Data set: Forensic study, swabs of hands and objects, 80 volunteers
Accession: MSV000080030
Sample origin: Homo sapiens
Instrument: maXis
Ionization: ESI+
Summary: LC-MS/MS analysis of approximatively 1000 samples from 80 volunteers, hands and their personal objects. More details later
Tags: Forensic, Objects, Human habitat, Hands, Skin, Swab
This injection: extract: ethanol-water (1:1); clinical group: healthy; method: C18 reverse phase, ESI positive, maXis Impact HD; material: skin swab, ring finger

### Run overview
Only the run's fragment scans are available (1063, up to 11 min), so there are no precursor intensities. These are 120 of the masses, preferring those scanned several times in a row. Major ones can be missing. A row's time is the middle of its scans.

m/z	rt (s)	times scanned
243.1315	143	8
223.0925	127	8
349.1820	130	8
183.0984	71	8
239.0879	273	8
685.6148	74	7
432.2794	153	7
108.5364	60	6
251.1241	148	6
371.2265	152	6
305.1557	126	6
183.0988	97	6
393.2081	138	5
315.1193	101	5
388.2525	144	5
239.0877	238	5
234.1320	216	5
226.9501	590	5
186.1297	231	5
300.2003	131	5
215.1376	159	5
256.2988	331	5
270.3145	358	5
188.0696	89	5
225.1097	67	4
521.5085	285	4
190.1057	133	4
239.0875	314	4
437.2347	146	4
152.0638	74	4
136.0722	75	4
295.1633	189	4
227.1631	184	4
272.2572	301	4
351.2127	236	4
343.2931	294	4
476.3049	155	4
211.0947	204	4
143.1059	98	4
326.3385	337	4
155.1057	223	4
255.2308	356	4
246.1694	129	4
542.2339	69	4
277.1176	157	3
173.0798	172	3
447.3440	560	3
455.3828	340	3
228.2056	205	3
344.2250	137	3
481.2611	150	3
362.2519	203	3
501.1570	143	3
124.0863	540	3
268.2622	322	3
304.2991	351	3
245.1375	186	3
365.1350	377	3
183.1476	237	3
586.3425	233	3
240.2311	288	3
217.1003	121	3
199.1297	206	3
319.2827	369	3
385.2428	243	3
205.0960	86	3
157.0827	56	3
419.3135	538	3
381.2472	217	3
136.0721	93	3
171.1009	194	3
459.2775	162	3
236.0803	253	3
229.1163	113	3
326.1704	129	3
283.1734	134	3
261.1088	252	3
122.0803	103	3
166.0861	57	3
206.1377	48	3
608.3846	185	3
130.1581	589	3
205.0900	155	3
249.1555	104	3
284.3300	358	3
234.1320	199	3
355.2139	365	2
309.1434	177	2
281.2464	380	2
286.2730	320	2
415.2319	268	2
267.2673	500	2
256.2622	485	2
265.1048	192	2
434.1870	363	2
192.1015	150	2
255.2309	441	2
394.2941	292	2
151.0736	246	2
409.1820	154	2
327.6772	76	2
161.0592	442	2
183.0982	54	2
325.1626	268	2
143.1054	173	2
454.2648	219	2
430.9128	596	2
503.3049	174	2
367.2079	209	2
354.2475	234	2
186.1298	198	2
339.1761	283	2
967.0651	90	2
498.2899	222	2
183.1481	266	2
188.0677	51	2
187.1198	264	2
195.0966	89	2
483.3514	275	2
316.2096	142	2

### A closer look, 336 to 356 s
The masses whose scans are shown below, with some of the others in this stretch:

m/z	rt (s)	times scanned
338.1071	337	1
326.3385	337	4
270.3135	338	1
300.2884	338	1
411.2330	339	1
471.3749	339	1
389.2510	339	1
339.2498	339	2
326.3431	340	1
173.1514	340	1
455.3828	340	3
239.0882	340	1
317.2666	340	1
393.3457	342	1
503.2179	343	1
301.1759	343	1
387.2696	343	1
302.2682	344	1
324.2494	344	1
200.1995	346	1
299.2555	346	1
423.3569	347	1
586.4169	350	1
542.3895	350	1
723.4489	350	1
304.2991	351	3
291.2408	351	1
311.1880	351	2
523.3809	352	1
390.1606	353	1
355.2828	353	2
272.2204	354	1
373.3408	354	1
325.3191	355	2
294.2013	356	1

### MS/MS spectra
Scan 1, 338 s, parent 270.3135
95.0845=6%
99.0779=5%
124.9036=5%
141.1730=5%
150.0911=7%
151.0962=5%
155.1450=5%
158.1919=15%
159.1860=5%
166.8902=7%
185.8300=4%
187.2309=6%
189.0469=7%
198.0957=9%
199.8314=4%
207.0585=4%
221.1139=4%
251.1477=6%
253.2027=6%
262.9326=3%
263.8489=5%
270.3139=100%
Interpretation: Ion formula probably C18H40N+. This scan alone may not settle the call.

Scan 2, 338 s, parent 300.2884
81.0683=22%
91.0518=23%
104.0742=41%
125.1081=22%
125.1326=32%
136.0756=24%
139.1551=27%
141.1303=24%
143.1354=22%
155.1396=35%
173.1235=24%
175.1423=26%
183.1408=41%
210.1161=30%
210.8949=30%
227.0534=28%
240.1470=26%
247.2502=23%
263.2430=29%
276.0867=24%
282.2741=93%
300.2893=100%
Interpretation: Ion formula probably C18H38NO2+. Some main peaks are unassigned, so the spectrum may be mixed.

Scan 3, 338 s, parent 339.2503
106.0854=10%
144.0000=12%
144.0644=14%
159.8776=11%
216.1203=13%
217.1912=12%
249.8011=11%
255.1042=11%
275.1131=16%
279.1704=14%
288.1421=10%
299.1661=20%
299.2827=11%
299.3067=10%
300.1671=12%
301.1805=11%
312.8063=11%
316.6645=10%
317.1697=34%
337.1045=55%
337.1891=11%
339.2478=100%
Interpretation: Ion formula C18H36NaO4+; adduct and structure open. This ion alone may not settle the call. Some main peaks are unassigned, so the spectrum may be mixed.

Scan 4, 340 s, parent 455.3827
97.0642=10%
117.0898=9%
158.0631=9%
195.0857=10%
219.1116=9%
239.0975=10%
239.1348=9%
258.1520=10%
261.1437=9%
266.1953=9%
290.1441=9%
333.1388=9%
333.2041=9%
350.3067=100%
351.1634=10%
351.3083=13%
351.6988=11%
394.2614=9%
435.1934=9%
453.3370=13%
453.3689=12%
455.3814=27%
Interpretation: Candidate ion formulas, none certain: C26H51N2O4+, score 0.19. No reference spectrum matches.

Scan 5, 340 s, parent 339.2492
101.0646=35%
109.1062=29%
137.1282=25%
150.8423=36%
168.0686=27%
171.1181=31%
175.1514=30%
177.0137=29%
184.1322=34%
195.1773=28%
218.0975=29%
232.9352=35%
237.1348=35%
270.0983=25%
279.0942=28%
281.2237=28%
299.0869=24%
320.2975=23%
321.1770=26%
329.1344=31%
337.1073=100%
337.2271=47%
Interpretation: Ion formula probably C18H36NaO4+. This ion alone may not settle the call. Some main peaks are unassigned, so the spectrum may be mixed.

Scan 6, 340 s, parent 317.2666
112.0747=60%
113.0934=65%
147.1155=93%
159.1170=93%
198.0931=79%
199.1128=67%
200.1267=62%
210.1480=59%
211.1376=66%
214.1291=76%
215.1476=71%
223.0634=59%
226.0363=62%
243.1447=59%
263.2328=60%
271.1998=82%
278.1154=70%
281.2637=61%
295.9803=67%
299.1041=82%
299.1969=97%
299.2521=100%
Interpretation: Ion formula probably C18H37O4+. This scan alone may not settle the call. Some main peaks are unassigned, so the spectrum may be mixed.

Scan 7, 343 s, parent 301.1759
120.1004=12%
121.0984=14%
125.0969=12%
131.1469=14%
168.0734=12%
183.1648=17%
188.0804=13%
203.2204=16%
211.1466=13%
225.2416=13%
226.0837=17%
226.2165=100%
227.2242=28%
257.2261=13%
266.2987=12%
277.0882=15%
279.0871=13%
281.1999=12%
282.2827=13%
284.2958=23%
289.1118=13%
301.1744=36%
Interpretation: Fragments with one fitting formula: 125.0969 C8H13O+, 120.1004 C5H14NO2+. Formula: undetermined. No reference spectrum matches.

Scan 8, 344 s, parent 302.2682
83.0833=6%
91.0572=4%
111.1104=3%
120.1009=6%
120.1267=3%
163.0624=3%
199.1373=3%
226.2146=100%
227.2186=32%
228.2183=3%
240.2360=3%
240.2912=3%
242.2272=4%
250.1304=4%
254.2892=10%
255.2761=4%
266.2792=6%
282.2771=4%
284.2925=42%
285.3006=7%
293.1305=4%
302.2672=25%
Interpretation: Ion formula probably C17H36NO3+.
Annotated peaks:
- m/z 302.2672 precursor
- m/z 226.2146 C14H28NO+
- m/z 120.1009 C5H14NO2+

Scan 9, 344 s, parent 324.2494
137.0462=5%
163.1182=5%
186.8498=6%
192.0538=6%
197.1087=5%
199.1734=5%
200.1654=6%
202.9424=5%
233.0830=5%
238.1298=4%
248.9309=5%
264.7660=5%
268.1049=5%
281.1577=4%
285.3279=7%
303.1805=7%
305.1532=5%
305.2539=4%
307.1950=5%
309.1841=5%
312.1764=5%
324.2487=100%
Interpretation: Ion formula probably C17H35NNaO3+. This ion alone may not settle the call.

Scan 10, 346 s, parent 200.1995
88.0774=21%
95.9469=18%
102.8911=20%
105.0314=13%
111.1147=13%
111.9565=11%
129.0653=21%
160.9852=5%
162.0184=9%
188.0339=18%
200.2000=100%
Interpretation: Ion formula probably C12H26NO+. This scan alone may not settle the call. Some main peaks are unassigned, so the spectrum may be mixed.

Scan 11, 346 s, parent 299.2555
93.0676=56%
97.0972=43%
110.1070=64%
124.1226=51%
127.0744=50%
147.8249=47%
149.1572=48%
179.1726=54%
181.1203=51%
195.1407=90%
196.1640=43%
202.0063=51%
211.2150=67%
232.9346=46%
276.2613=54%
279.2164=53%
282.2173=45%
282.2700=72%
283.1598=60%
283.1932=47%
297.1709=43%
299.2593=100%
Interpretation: Ion formula C18H35O3+; adduct and structure open. This scan alone may not settle the call. Some main peaks are unassigned, so the spectrum may be mixed.

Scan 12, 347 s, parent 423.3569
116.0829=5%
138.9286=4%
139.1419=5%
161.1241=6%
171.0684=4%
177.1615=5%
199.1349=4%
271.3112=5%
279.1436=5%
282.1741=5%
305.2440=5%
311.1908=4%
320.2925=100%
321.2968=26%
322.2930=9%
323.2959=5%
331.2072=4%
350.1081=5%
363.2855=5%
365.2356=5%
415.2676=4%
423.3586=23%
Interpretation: Ion formula probably C25H47N2O3+.
Annotated peaks:
- m/z 423.3586 precursor
- m/z 320.2925 C21H38NO+
- m/z 271.3112 C17H39N2+

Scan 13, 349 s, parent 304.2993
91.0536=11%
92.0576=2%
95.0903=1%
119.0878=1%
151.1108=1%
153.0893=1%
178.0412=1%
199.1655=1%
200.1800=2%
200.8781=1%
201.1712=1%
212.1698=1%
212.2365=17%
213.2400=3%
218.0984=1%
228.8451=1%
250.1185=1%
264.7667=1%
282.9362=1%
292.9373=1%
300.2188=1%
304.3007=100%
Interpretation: Ion formula C21H38N+; adduct and structure open. Likely class: Benzene and substituted derivatives. This scan alone may not settle the call.
Annotated peaks:
- m/z 304.3007 precursor
- m/z 212.2365 C14H30N+
- m/z 91.0536 C7H7+

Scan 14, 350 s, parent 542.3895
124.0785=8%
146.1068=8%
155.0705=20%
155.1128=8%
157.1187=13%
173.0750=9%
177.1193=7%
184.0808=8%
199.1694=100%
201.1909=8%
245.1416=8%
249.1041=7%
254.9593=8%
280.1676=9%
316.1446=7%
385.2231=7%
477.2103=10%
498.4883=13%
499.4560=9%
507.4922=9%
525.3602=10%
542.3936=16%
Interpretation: Fragments with one fitting formula: 155.0705 C8H11O3+. Formula: undetermined. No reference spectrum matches.

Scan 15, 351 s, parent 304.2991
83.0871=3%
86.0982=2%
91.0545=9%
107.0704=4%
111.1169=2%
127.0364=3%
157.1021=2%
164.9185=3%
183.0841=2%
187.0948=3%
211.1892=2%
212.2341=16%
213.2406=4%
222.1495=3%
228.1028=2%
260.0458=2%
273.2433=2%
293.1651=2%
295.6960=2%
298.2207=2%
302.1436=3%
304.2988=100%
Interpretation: Ion formula C21H38N+; adduct and structure open.

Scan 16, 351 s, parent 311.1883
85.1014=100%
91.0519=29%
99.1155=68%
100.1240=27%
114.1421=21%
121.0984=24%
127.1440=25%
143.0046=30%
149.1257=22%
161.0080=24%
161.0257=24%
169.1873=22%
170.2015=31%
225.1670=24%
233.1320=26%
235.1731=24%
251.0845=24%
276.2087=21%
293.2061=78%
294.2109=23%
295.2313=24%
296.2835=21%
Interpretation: [M+H]+ of C14H30O5S; a weak lead is C12-ae1s (tentative), CCCCCCCCCCCCOCCOS(=O)(=O)O or something close to it. Some main peaks are unassigned, so the spectrum may be mixed.

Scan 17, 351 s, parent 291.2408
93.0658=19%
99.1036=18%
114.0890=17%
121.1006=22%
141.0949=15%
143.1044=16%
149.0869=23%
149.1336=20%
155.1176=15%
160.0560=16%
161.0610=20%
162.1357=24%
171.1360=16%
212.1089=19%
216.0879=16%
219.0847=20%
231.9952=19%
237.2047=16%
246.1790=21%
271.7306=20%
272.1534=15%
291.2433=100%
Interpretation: Fragments with one fitting formula: 121.1006 C9H13+. Formula: undetermined. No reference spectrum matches.

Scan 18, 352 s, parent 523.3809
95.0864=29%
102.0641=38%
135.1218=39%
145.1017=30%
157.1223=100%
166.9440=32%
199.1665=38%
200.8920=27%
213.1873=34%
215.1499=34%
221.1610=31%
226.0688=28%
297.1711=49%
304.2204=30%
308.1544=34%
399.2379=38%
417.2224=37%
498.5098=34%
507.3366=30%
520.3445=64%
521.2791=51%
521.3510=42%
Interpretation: Ion formula probably C27H55O9+. This scan alone may not settle the call. Some main peaks are unassigned, so the spectrum may be mixed.

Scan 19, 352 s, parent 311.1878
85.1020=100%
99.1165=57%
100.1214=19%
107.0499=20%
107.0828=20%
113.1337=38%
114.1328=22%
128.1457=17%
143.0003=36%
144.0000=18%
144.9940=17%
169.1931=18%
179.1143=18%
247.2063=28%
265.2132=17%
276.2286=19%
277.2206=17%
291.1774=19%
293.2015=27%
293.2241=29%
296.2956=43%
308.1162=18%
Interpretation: [M+H]+ of C14H30O5S; a weak lead is C12-ae1s (tentative), CCCCCCCCCCCCOCCOS(=O)(=O)O or something close to it. Some main peaks are unassigned, so the spectrum may be mixed.

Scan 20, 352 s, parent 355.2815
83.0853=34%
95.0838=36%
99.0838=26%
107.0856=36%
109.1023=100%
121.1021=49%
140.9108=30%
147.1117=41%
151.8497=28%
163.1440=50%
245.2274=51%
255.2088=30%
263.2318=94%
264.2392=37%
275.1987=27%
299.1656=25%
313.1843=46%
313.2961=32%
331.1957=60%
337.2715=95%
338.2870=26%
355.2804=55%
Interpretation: Ion formula probably C21H39O4+. Some main peaks are unassigned, so the spectrum may be mixed.

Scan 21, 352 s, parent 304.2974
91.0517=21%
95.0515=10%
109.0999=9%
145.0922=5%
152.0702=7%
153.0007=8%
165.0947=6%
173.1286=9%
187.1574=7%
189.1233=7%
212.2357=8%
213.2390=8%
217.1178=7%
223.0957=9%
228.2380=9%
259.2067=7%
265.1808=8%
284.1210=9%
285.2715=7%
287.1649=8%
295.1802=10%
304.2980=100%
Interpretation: Ion formula C21H38N+; adduct and structure open. This scan alone may not settle the call.

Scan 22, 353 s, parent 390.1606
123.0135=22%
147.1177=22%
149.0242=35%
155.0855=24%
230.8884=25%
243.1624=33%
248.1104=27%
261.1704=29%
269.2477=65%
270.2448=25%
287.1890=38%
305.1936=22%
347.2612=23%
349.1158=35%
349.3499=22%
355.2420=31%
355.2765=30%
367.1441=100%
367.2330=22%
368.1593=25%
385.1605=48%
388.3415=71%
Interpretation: Fragments with one fitting formula: 155.0855 C12H11+. Formula: undetermined. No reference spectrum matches.

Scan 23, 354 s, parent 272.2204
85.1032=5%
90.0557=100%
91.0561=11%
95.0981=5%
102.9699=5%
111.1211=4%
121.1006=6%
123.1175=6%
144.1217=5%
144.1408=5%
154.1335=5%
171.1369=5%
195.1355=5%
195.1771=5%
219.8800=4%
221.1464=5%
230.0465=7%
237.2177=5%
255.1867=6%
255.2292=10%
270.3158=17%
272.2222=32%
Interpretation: C15H30NO3+; most likely C15H29NO3 as [M+H]+. No structure assigned. Likely class: Carboxylic acids and derivatives.
Annotated peaks:
- m/z 272.2222 precursor
- m/z 171.1369 C10H19O2+
- m/z 123.1175 C9H15+
- m/z 121.1006 C9H13+
- m/z 90.0557 C3H8NO2+

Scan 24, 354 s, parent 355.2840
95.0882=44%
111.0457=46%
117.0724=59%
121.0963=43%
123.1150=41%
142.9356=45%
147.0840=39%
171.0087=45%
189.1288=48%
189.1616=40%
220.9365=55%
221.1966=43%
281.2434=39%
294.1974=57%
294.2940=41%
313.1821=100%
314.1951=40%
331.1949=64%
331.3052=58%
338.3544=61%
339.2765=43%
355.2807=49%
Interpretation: Ion formula probably C21H39O4+. Some main peaks are unassigned, so the spectrum may be mixed.

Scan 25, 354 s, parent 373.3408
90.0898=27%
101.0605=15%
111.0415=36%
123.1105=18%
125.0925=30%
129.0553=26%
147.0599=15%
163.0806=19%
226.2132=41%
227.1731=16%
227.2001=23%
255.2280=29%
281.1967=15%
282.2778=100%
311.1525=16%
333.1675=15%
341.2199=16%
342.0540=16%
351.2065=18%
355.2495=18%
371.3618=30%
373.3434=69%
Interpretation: Neutral losses: C3H9NO2 to 282.2778. Fragments with one fitting formula: 101.0605 C5H9O2+. Formula: undetermined. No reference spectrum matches.

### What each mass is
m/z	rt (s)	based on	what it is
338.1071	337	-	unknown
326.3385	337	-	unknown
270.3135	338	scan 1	tentatively C18H40N+
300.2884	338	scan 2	tentatively C18H38NO2+ (the spectrum may be mixed)
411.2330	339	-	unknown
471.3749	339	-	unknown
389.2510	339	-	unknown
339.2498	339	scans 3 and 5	probably C18H36NaO4+ (the spectrum may be mixed)
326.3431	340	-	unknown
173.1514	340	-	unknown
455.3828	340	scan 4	unknown
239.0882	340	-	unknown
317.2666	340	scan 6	tentatively C18H37O4+ (the spectrum may be mixed)
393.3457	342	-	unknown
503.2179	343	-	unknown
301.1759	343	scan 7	unknown
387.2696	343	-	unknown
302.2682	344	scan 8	tentatively C17H36NO3+
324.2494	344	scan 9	tentatively C17H35NNaO3+
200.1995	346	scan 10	tentatively C12H26NO+ (the spectrum may be mixed)
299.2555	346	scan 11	probably C18H35O3+ (the spectrum may be mixed)
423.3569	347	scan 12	tentatively C25H47N2O3+
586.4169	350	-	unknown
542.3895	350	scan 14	unknown
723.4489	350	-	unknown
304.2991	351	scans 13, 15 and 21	probably C21H38N+
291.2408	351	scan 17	unknown
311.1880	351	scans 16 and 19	tentatively C12-ae1s (tentative) or an isomer, C14H30O5S [M+H]+ (the spectrum may be mixed), usually a lab contaminant
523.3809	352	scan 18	tentatively C27H55O9+ (the spectrum may be mixed)
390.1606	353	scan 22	unknown
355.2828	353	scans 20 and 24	tentatively C21H39O4+ (the spectrum may be mixed)
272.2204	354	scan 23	probably C15H29NO3 [M+H]+
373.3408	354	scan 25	unknown
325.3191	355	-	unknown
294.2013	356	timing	probably [M+Na]+ of the molecule that gives 272.2204 (C15H29NO3)

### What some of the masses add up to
- At 354 s, 2 masses probably come from one molecule, C15H29NO3: 272.2204 [M+H]+ and 294.2013 [M+Na]+.